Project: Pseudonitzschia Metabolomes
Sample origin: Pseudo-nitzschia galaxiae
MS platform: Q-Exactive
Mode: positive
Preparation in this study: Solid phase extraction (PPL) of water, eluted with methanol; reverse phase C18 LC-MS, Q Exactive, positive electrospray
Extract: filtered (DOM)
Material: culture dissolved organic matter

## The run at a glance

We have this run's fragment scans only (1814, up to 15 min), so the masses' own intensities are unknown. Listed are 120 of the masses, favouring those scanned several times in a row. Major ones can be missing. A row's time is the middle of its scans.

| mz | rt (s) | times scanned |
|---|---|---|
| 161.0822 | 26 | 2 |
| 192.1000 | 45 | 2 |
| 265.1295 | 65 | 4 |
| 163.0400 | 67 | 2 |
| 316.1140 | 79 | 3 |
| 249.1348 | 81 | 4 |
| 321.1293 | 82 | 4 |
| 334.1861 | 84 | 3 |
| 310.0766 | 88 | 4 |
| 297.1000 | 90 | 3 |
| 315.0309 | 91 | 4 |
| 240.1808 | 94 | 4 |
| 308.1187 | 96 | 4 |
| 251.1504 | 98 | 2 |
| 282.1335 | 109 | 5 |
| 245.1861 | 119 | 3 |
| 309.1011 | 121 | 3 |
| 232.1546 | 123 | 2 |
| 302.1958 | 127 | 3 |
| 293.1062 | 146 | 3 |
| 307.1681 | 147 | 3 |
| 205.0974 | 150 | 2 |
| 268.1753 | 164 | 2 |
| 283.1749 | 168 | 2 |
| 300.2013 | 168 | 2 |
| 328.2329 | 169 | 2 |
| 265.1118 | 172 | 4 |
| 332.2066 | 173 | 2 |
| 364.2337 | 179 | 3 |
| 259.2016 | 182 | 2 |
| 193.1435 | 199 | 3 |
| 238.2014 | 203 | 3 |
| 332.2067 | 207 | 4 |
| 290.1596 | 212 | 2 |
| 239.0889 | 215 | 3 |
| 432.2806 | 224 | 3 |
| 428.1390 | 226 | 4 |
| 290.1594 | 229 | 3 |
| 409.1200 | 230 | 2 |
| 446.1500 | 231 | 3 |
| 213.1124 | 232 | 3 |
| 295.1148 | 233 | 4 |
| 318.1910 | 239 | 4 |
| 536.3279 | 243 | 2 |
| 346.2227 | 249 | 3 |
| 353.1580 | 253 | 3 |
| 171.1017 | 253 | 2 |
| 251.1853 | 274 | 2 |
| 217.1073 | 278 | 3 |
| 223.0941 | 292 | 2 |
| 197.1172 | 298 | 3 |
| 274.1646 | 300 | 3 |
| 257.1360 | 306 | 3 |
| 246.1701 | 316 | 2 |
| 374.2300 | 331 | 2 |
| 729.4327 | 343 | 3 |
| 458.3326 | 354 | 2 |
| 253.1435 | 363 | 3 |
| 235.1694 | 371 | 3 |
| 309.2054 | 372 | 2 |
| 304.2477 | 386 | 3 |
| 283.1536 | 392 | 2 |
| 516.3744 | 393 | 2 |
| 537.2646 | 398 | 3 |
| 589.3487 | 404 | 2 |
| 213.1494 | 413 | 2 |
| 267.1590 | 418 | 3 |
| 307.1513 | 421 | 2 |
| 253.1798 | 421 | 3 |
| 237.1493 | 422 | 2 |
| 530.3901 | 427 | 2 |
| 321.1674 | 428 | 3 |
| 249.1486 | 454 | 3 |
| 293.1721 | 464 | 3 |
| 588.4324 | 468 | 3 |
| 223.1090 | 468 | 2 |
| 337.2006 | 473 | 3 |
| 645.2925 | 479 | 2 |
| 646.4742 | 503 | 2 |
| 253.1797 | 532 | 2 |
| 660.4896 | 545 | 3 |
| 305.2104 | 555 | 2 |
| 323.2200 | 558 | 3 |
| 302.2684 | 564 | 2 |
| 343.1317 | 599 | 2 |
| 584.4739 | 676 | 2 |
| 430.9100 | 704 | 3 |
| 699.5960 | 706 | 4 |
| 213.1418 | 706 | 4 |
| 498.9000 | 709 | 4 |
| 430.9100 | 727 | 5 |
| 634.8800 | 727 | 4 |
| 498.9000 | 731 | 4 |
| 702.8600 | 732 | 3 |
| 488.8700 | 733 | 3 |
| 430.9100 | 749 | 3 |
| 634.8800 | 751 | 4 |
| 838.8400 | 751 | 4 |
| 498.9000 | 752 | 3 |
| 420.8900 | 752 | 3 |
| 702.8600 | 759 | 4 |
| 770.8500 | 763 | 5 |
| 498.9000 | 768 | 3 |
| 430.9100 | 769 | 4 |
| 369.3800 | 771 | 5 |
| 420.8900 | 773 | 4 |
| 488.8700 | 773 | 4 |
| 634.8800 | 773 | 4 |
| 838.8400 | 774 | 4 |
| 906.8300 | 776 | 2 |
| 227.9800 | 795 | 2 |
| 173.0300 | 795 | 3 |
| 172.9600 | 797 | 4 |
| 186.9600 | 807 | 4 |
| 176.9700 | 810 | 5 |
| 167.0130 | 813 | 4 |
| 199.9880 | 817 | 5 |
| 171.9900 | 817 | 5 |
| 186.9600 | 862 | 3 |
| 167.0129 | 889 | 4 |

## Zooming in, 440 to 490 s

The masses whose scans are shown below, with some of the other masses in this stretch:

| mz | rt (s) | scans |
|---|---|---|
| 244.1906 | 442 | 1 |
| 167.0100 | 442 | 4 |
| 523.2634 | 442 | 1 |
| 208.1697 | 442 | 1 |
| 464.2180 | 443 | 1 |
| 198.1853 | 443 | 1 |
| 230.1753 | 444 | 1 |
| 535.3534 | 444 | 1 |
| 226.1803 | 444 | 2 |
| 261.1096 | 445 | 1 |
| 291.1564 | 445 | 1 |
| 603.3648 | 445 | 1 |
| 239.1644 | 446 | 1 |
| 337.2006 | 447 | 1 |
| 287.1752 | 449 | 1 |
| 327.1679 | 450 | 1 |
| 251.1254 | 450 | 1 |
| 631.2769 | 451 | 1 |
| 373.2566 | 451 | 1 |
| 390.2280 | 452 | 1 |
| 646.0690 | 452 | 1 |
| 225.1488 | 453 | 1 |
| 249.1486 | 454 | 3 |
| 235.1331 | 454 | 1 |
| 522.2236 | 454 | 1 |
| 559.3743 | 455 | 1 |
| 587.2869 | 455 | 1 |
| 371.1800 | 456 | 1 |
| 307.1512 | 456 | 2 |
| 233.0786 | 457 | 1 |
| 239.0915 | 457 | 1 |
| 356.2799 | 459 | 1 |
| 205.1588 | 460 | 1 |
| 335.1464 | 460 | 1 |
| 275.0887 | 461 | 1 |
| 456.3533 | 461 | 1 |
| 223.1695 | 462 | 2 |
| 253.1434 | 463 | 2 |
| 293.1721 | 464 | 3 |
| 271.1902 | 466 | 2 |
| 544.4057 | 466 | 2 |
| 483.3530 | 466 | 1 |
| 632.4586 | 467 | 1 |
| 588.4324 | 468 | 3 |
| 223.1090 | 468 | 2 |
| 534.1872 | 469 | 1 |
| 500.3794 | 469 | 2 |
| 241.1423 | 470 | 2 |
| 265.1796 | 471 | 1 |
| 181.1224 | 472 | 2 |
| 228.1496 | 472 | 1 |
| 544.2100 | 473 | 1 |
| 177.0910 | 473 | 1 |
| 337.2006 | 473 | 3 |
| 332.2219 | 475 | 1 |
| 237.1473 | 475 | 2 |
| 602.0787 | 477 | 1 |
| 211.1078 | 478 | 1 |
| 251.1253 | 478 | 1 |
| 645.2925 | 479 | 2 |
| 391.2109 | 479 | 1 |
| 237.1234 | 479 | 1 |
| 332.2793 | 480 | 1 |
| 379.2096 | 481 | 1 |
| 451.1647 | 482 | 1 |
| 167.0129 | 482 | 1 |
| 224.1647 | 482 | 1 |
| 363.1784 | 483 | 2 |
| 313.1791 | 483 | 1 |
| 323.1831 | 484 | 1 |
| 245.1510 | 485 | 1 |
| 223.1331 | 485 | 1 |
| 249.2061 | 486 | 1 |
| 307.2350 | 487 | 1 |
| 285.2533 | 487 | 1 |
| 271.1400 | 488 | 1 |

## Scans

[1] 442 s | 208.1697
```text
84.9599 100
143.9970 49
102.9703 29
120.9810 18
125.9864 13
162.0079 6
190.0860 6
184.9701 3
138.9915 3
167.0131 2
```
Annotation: Ion formula C13H22NO+; adduct and structure open. This ion alone may not settle the call. Much of the strong signal is not assigned to this ion.

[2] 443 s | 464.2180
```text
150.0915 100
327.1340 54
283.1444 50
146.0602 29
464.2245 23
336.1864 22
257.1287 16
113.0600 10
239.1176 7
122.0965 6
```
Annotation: Ion formula C26H30N3O5+; adduct and structure open. (p = 0.98). Class: Tetrapyrroles and derivatives.
Fragment ions: 327.1340 C18H19N2O4+ | 283.1444 C17H19N2O2+ | 257.1287 C15H17N2O2+ | 239.1176 C15H15N2O+ | 150.0915 C9H12NO+ | 146.0602 C9H8NO+ | 122.0965 C8H12N+ | 113.0600 C6H9O2+

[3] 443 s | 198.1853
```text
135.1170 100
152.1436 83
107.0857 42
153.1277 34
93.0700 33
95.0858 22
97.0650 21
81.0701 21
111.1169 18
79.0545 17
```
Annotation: Ion C12H24NO+, likely [M+H]+ of C12H23NO; structure open. (p = 0.93).
Fragment ions: 153.1277 C10H17O+ (loss of C2H7N) | 152.1436 C10H18N+ (loss of C2H6O) | 135.1170 C10H15+ | 111.1169 C8H15+ (loss of C4H9NO) | 107.0857 C8H11+ | 97.0650 C6H9O+ | 95.0858 C7H11+ | 93.0700 C7H9+ | 81.0701 C6H9+ | 79.0545 C6H7+

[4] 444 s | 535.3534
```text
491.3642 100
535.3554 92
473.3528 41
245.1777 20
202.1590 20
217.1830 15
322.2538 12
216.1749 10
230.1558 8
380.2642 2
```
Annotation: Tentative composition C33H47N2O4+. (p = 0.53).
Fragment ions: 535.3554 C33H47N2O4+ (precursor) | 491.3642 C32H47N2O2+ (loss of CO2) | 473.3528 C32H45N2O+ (loss of CH2O3) | 322.2538 C23H32N+ | 245.1777 C16H23NO+• | 217.1830 C15H23N+• | 216.1749 C15H22N+ | 202.1590 C14H20N+

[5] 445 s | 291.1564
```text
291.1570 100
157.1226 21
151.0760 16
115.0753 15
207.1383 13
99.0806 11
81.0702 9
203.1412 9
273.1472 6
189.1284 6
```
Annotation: Ion C15H24NaO4+, likely [M+Na]+ of C15H24O4; structure open. (p = 0.78).
Fragment ions: 291.1570 C15H24NaO4+ (precursor) | 273.1472 C15H22NaO3+ (loss of H2O) | 207.1383 C13H19O2+ (loss of C2H5NaO2) | 203.1412 C12H20NaO+ (loss of C3H4O3) | 189.1284 C13H17O+ | 157.1226 C9H17O2+ | 151.0760 C9H11O2+ | 115.0753 C6H11O2+ | 99.0806 C6H11O+ | 81.0702 C6H9+

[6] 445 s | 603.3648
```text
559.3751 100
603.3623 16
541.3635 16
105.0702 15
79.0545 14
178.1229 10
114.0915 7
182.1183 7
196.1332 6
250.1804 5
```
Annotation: Tentative composition C33H51N2O8+. This ion alone may not settle the call. (p = 0.66).
Fragment ions: 603.3623 C33H51N2O8+ (precursor) | 559.3751 C32H51N2O6+ (loss of CO2) | 541.3635 C32H49N2O5+ (loss of CH2O3) | 250.1804 C15H24NO2+ | 196.1332 C11H18NO2+ | 182.1183 C10H16NO2+ | 178.1229 C11H16NO+ | 114.0915 C6H12NO+ | 105.0702 C8H9+ | 79.0545 C6H7+

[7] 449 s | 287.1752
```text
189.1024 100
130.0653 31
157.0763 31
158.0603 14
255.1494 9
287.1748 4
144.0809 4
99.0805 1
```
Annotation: Best formula C17H22N2O2 as [M+H]+; not identified further.
Fragment ions: 287.1748 C17H23N2O2+ (precursor) | 255.1494 C16H19N2O+ (loss of CH4O) | 189.1024 C11H13N2O+ (loss of C6H10O) | 158.0603 C10H8NO+ | 157.0763 C10H9N2+ | 144.0809 C10H10N+ | 130.0653 C9H8N+

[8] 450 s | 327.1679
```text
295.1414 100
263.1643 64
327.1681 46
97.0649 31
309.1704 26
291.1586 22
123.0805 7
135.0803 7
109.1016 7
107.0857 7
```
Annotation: Neutral losses: CH4O to 295.1414. Fragments with one fitting formula: 135.0803 C9H11O+, 123.0805 C8H11O+, 109.1016 C8H13+, 107.0857 C8H11+, 97.0649 C6H9O+.

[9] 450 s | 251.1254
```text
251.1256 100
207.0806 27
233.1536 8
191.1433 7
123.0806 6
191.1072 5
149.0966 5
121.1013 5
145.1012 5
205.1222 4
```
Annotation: Ion formula C12H20NaO4+; adduct and structure open. This ion alone may not settle the call. (p = 0.91).
Fragment ions: 251.1256 C12H20NaO4+ (precursor) | 191.1072 C12H15O2+ | 149.0966 C10H13O+ | 145.1012 C11H13+ | 123.0806 C8H11O+ | 121.1013 C9H13+

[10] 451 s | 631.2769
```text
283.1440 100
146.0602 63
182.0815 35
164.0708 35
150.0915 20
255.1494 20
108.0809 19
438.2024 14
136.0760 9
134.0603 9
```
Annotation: Ion C34H39N4O8+, likely [M+H]+ of C34H38N4O8; structure open. (p = 0.99).
Fragment ions: 438.2024 C24H28N3O5+ | 283.1440 C17H19N2O2+ | 255.1494 C16H19N2O+ | 182.0815 C9H12NO3+ | 164.0708 C9H10NO2+ | 150.0915 C9H12NO+ | 146.0602 C9H8NO+ | 136.0760 C8H10NO+ | 134.0603 C8H8NO+ | 108.0809 C7H10N+
Chance of each structure for C34H38N4O8 [M+H]+: Brassica napus non-fluorescent chlorophyll catabolite 3, C=CC1=C(C)C(Cc2[nH]c(C3c4[nH]c(Cc5[nH]c(C=O)c(C)c5CCO)c(C)c4C(=O)C3C(=O)O)c(CCC(=O)O)c2C)NC1=O: 0.13 | CCc1c(Cc2[nH]c3c(c2C)C(=O)C(C(=O)O)C3c2[nH]c(CC3NC(=O)C(C4CO4)=C3C)c(C)c2CCC(=O)O)[nH]c(C=O)c1C (in silico): 0.11 | none of these: 0.76

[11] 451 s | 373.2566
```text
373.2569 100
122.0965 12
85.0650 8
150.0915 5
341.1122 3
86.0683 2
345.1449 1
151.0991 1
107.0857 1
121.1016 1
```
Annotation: Tentative composition C18H38NaO6+. This ion alone may not settle the call.

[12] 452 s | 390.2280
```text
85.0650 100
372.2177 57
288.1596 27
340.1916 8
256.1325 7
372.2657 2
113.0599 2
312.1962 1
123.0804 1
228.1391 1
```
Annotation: Ion formula C22H32NO5+; adduct and structure open. (p = 1.00).
Fragment ions: 372.2177 C22H30NO4+ (loss of H2O) | 340.1916 C21H26NO3+ | 288.1596 C17H22NO3+ | 256.1325 C16H18NO2+ | 85.0650 C5H9O+

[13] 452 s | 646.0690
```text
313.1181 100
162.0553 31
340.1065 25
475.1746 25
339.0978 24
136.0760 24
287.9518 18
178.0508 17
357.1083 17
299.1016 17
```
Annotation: Fragments with one fitting formula: 136.0760 C8H10NO+. Possible markers: 136.0760 (tyrosine immonium).

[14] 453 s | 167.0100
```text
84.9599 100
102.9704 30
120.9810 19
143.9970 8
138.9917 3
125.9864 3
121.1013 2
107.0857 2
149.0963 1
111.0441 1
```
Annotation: Likely calcium adduct ion: CaC3H8N2O2Na+. (p = 0.86)

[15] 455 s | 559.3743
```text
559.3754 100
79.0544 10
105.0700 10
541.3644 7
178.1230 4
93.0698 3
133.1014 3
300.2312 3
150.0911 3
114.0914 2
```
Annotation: [M+H]+ of C32H50N2O6; best candidate, uncertain: CC1(C)CC(C(CC(=O)O)NC(=O)CON=C2C=C3CCC4C(CCC5(C)C4CCC5(C)O)C3(C)CC2)CCO1. (p = 0.61).
Fragment ions: 559.3754 C32H51N2O6+ (precursor) | 541.3644 C32H49N2O5+ (loss of H2O) | 300.2312 C20H30NO+ | 178.1230 C11H16NO+ | 150.0911 C9H12NO+ | 133.1014 C10H13+ | 114.0914 C6H12NO+ | 105.0700 C8H9+ | 93.0698 C7H9+ | 79.0544 C6H7+
Chance of each structure for C32H50N2O6 [M+H]+: CC1(C)CC(C(CC(=O)O)NC(=O)CON=C2C=C3CCC4C(CCC5(C)C4CCC5(C)O)C3(C)CC2)CCO1: 0.61 | CC(C=CC1OC(CC(=O)CC2CC(N)C2)CC2(CO2)C1O)=CCC1OC(C)C(NC(=O)C=CC(C)C)CC1C: 0.04 | none of these: 0.35

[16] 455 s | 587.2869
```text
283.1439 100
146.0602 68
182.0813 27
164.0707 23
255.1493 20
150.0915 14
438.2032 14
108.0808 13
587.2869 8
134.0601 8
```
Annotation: Ion C33H39N4O6+, likely [M+H]+ of C33H38N4O6; structure open. (p = 0.87). Class: Tetrapyrroles and derivatives.
Fragment ions: 587.2869 C33H39N4O6+ (precursor) | 438.2032 C24H28N3O5+ | 283.1439 C17H19N2O2+ | 255.1493 C16H19N2O+ | 182.0813 C9H12NO3+ | 164.0707 C9H10NO2+ | 150.0915 C9H12NO+ | 146.0602 C9H8NO+ | 134.0601 C8H8NO+ | 108.0808 C7H10N+
Chance of each structure for C33H38N4O6 [M+H]+: C=CC1=C(C)C(Cc2[nH]c(C3CC(=O)c4c3[nH]c(Cc3[nH]c(C=O)c(C)c3CCO)c4C)c(CCC(=O)O)c2C)NC1=O: 0.12 | none of these: 0.88

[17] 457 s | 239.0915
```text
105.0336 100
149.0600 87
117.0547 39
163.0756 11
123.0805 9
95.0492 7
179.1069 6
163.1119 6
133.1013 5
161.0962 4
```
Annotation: Ion C12H15O5+, likely [M+H]+ of C12H14O5; structure open. (p = 0.99).
Fragment ions: 163.0756 C10H11O2+ (loss of C2H4O3) | 149.0600 C9H9O2+ (loss of C3H6O3) | 133.1013 C10H13+ | 123.0805 C8H11O+ | 117.0547 C5H9O3+ | 105.0336 C7H5O+ | 95.0492 C6H7O+

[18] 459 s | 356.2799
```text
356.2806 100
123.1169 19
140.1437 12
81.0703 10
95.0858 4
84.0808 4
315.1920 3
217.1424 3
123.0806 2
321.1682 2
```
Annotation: Ion formula C20H38NO4+; adduct and structure open. (p = 1.00).
Fragment ions: 356.2806 C20H38NO4+ (precursor) | 140.1437 C9H18N+ | 123.1169 C9H15+ | 123.0806 C8H11O+ | 95.0858 C7H11+ | 84.0808 C5H10N+ | 81.0703 C6H9+

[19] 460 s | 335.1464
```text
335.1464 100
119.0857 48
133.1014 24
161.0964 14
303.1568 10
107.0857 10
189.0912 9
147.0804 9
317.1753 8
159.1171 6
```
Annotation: Ion C16H24NaO6+, likely [M+Na]+ of C16H24O6; structure open. (p = 0.95).
Fragment ions: 335.1464 C16H24NaO6+ (precursor) | 189.0912 C12H13O2+ | 161.0964 C11H13O+ | 159.1171 C12H15+ | 147.0804 C10H11O+ | 133.1014 C10H13+ | 119.0857 C9H11+ | 107.0857 C8H11+

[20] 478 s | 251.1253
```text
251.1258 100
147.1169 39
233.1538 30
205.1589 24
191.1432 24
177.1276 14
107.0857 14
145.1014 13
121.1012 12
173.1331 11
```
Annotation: Ion C12H20NaO4+, likely [M+Na]+ of C12H20O4; structure open. (p = 0.85).
Fragment ions: 251.1258 C12H20NaO4+ (precursor) | 177.1276 C12H17O+ | 147.1169 C11H15+ | 145.1014 C11H13+ | 121.1012 C9H13+ | 107.0857 C8H11+

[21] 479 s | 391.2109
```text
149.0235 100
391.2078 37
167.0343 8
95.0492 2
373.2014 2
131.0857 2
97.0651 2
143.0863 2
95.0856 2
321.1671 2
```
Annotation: Tentative composition C20H32NaO6+. (p = 0.67).
Fragment ions: 391.2078 C20H32NaO6+ (precursor) | 167.0343 C8H7O4+ | 149.0235 C8H5O3+

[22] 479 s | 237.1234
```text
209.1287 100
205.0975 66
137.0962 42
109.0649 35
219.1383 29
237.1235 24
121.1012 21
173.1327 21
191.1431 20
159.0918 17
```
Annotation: Tentative composition C12H17N2O3+. (p = 0.53).
Fragment ions: 237.1235 C12H17N2O3+ (precursor) | 209.1287 C11H17N2O2+ (loss of CO) | 205.0975 C11H13N2O2+ (loss of CH4O) | 159.0918 C10H11N2+ (loss of C2H6O3) | 137.0962 C9H13O+ | 121.1012 C9H13+ | 109.0649 C7H9O+
Chance of each structure for C12H16N2O3 [M+H]+: Hexobarbital, CN1C(=O)NC(=O)C(C)(C2=CCCCC2)C1=O: 0.23 | Cyclobarbital, CCC1(C2=CCCCC2)C(=O)NC(=O)NC1=O: 0.13 | none of these: 0.64

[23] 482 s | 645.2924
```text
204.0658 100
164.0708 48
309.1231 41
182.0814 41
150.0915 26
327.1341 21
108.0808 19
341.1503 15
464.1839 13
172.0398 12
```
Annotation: Ion C35H41N4O8+, likely [M+H]+ of C35H40N4O8; structure open. (p = 0.98). Class: Tetrapyrroles and derivatives.
Fragment ions: 341.1503 C19H21N2O4+ | 327.1341 C18H19N2O4+ | 309.1231 C18H17N2O3+ | 204.0658 C11H10NO3+ | 182.0814 C9H12NO3+ | 172.0398 C10H6NO2+ | 164.0708 C9H10NO2+ | 150.0915 C9H12NO+ | 108.0808 C7H10N+
Chance of each structure for C35H40N4O8 [M+H]+: CCc1c(Cc2[nH]c3c(c2C)C(=O)C(C(=O)OC)C3c2[nH]c(CC3NC(=O)C(C4CO4)=C3C)c(C)c2CCC(=O)O)[nH]c(C=O)c1C (in silico): 0.13 | C=CC1=C(C)C(Cc2[nH]c(C3c4[nH]c(Cc5[nH]c(C=O)c(C)c5CCO)c(C)c4C(=O)C3C(=O)OC)c(CCC(=O)O)c2C)NC1=O: 0.09 | none of these: 0.78

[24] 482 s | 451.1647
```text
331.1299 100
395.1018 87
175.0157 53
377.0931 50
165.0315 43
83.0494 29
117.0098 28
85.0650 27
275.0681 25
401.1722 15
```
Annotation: Tentative composition C19H33O8P2+. (p = 0.61).
Fragment ions: 395.1018 C15H25O8P2+ (loss of C4H8) | 377.0931 C15H23O7P2+ (loss of C4H10O) | 175.0157 C6H8O4P+ | 165.0315 C5H10O4P+ | 85.0650 C5H9O+ | 83.0494 C5H7O+

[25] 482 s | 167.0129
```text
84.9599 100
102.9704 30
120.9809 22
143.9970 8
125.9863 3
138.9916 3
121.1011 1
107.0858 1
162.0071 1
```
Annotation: Likely inorganic or metal-containing ion. (p = 0.80)

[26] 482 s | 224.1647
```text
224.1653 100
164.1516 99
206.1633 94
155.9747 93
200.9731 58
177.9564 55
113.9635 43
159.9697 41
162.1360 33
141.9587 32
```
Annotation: Ion formula C13H22NO2+; adduct and structure open. A better scan would help confirm this. Much of the strong signal is not assigned to this ion.

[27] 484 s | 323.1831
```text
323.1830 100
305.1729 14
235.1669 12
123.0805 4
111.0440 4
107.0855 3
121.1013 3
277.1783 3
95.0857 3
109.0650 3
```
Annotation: Tentative composition C16H28NaO5+. (p = 0.73).
Fragment ions: 323.1830 C16H28NaO5+ (precursor) | 305.1729 C16H26NaO4+ (loss of H2O) | 277.1783 C15H26NaO3+ (loss of CH2O2) | 235.1669 C13H24NaO2+ (loss of C3H4O3) | 123.0805 C8H11O+ | 121.1013 C9H13+ | 111.0440 C6H7O2+ | 109.0650 C7H9O+ | 107.0855 C8H11+ | 95.0857 C7H11+

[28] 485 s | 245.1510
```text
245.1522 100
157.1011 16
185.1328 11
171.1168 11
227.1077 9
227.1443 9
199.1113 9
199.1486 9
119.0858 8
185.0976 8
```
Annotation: Tentative formulas, best first: C14H22NaO2+ 0.09. Fragments with one fitting formula: 171.1168 C13H15+, 119.0858 C9H11+.

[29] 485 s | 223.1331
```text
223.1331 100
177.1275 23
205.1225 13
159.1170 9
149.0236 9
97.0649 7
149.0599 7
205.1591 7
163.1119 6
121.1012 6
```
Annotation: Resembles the [M+H]+ spectrum of Terrecyclic Acid (C=C1C(=O)CC2C3CCC(C(=O)O)C12CC3(C)C, m/z 249.1485); the precursor differs by -C2H2. (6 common, 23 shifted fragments) Formula C13H18O3, [M+H]+. Treat the relationship as a lead only.
Fragment ions: 223.1331 C13H19O3+ (precursor) | 205.1225 C13H17O2+ (loss of H2O) | 177.1275 C12H17O+ (loss of CH2O2) | 163.1119 C11H15O+ (loss of C2H4O2) | 159.1170 C12H15+ (loss of CH2O2 + H2O) | 149.0599 C9H9O2+ (loss of C4H10O) | 121.1012 C9H13+ | 97.0649 C6H9O+

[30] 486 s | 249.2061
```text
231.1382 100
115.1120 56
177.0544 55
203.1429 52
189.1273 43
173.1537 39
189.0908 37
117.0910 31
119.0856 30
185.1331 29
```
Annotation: Tentative composition C13H29O4+. A better scan would help confirm this.

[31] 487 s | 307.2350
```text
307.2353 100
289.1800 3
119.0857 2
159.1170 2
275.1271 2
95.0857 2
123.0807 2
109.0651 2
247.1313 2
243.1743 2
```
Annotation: Ion formula C16H32N2NaO2+; adduct and structure open. This ion alone may not settle the call. (p = 0.98).
Fragment ions: 307.2353 C16H32N2NaO2+ (precursor) | 159.1170 C12H15+ | 123.0807 C8H11O+ | 119.0857 C9H11+ | 109.0651 C7H9O+ | 95.0857 C7H11+

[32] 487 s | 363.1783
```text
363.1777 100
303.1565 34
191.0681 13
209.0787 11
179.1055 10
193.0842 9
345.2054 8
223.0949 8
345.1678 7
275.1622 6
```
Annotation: Tentative composition C18H28NaO6+. (p = 0.86).
Fragment ions: 363.1777 C18H28NaO6+ (precursor) | 345.1678 C18H26NaO5+ (loss of H2O) | 303.1565 C16H24NaO4+ (loss of C2H4O2) | 275.1622 C15H24NaO3+ (loss of C3H4O3) | 223.0949 C10H16NaO4+ | 209.0787 C9H14NaO4+ | 193.0842 C9H14NaO3+ | 191.0681 C9H12NaO3+
Chance of each structure for C18H28O6 [M+Na]+: Pestalotiopsin A, COC1C=C(C)CC(OC(C)=O)C23OC(O)C(C1O)C2CC3(C)C: 0.15 | 6-O-demethylpestalotiopsin C, COC1C(O)C=C(C)CC(OC(C)=O)C23OC(O)C1C2CC3(C)C: 0.07 | none of these: 0.78

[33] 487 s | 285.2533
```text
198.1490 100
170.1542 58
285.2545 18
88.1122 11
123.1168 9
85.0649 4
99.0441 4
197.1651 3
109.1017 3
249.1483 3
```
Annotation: [M+H]+ of C16H32N2O2; best candidate, uncertain: N,N'-dipentylhexanediamide, CCCCCNC(=O)CCCCC(=O)NCCCCC. (p = 0.58). Class: Fatty Acyls.
Fragment ions: 285.2545 C16H33N2O2+ (precursor) | 198.1490 C11H20NO2+ (loss of C5H13N) | 170.1542 C10H20NO+ | 123.1168 C9H15+ | 88.1122 C5H14N+ | 85.0649 C5H9O+
Chance of each structure for C16H32N2O2 [M+H]+: N,N'-dipentylhexanediamide, CCCCCNC(=O)CCCCC(=O)NCCCCC: 0.58 | N,N'-bis(3-methylbutyl)hexanediamide, CC(C)CCNC(=O)CCCCC(=O)NCCC(C)C: 0.06 | none of these: 0.36

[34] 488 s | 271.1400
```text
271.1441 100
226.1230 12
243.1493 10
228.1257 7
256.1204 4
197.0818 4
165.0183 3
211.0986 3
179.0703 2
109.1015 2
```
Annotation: No annotation.

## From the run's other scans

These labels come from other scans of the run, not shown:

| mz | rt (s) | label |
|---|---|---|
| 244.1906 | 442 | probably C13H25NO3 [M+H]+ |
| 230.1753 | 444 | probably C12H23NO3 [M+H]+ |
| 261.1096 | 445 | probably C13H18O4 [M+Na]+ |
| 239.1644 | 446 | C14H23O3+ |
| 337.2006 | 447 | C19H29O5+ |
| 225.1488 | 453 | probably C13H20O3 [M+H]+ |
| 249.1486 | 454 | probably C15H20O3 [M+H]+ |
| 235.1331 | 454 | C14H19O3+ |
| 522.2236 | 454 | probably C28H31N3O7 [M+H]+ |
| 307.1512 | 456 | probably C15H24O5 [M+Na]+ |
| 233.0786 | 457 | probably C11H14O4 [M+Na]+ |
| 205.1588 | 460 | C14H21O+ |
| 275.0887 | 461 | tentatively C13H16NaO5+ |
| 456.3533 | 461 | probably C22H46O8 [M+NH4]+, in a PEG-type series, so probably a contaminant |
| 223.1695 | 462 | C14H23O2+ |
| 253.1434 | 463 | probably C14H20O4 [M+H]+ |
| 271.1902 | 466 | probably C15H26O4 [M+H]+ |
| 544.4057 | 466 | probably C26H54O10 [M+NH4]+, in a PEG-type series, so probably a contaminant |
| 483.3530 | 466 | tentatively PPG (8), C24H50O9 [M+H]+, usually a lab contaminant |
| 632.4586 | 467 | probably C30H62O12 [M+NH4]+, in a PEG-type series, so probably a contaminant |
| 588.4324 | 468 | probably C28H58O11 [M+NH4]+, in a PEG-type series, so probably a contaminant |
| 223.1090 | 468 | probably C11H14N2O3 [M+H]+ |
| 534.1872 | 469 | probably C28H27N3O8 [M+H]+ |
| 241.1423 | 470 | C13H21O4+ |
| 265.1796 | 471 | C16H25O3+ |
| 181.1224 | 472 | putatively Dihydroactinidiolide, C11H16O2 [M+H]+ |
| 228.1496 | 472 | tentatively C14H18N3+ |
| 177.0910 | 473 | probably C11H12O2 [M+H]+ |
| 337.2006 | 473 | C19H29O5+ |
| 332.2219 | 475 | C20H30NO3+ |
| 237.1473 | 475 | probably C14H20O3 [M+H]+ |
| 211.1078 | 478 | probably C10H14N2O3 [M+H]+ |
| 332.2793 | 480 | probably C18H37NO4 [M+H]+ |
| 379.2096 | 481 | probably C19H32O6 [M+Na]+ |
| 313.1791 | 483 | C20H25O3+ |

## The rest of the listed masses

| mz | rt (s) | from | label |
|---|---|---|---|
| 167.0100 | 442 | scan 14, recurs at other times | probably a calcium adduct ion (perhaps background, or a peak's tail) |
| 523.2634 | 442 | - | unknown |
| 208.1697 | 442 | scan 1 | probably C13H22NO+ (the spectrum may be mixed) |
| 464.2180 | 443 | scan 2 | C26H30N3O5+ |
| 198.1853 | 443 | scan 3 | probably C12H23NO [M+H]+ |
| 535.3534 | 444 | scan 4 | tentatively C33H47N2O4+ |
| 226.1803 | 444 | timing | probably [M+H-H2O]+ of the molecule that gives 244.1906 (C13H25NO3) |
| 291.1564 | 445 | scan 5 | probably C15H24O4 [M+Na]+ |
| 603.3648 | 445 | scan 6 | tentatively C33H51N2O8+ |
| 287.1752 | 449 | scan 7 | probably C17H22N2O2 [M+H]+ |
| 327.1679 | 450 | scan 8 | unknown |
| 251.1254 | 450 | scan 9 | probably C12H20NaO4+ |
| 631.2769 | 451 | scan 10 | probably C34H38N4O8 [M+H]+ |
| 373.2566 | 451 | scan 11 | tentatively C18H38NaO6+ |
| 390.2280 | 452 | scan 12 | C22H32NO5+ |
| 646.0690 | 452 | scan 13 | unknown |
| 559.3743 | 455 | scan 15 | tentatively CC1(C)CC(C(CC(=O)O)NC(=O)CON=C2C=C3CCC4C(CCC5(C)C4CCC5(C)O)C3(C)CC2)CCO1, C32H50N2O6 [M+H]+ |
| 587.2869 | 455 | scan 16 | probably C33H38N4O6 [M+H]+ |
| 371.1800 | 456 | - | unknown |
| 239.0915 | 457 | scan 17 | probably C12H14O5 [M+H]+ |
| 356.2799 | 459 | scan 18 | C20H38NO4+ |
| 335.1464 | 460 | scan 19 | probably C16H24O6 [M+Na]+ |
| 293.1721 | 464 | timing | probably [M+Na]+ of the molecule that gives 271.1902 (C15H26O4) |
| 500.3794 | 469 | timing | probably [M+NH4]+ of the molecule that gives 483.3530 (tentatively PPG (8)), usually a lab contaminant |
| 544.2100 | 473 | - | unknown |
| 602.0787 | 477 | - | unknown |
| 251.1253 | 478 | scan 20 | probably C12H20O4 [M+Na]+ |
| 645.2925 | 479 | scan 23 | probably C35H40N4O8 [M+H]+ |
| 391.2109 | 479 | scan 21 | tentatively C20H32NaO6+ |
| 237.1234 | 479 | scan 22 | tentatively C12H17N2O3+ |
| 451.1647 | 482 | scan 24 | tentatively C19H33O8P2+ |
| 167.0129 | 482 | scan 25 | probably an inorganic or metal-containing ion |
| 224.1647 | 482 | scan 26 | probably C13H22NO2+ (the spectrum may be mixed) |
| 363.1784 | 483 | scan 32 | tentatively C18H28NaO6+ |
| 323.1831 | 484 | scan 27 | tentatively C16H28NaO5+ |
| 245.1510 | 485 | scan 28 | unknown |
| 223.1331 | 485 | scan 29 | probably C13H18O3 [M+H]+ |
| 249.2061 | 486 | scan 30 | tentatively C13H29O4+ |
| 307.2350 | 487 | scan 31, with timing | probably [M+Na]+ of the molecule that gives 285.2533 (tentatively N,N'-dipentylhexanediamide), usually a lab contaminant |
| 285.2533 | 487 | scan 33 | tentatively N,N'-dipentylhexanediamide, C16H32N2O2 [M+H]+, usually a lab contaminant |
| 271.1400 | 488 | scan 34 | unknown |

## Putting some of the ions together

- At 442 s, 2 masses probably come from one molecule, C13H25NO3: 244.1906 [M+H]+ and 226.1803 [M+H-H2O]+.
- At 466 s, 2 masses probably come from one molecule, C15H26O4: 271.1902 [M+H]+ and 293.1721 [M+Na]+.
- At 466 s, 2 masses probably come from one molecule, tentatively PPG (8) (C24H50O9), usually a lab contaminant: 483.3530 [M+H]+ and 500.3794 [M+NH4]+.
- At 487 s, 2 masses probably come from one molecule, tentatively N,N'-dipentylhexanediamide (C16H32N2O2), usually a lab contaminant: 285.2533 [M+H]+ and 307.2350 [M+Na]+.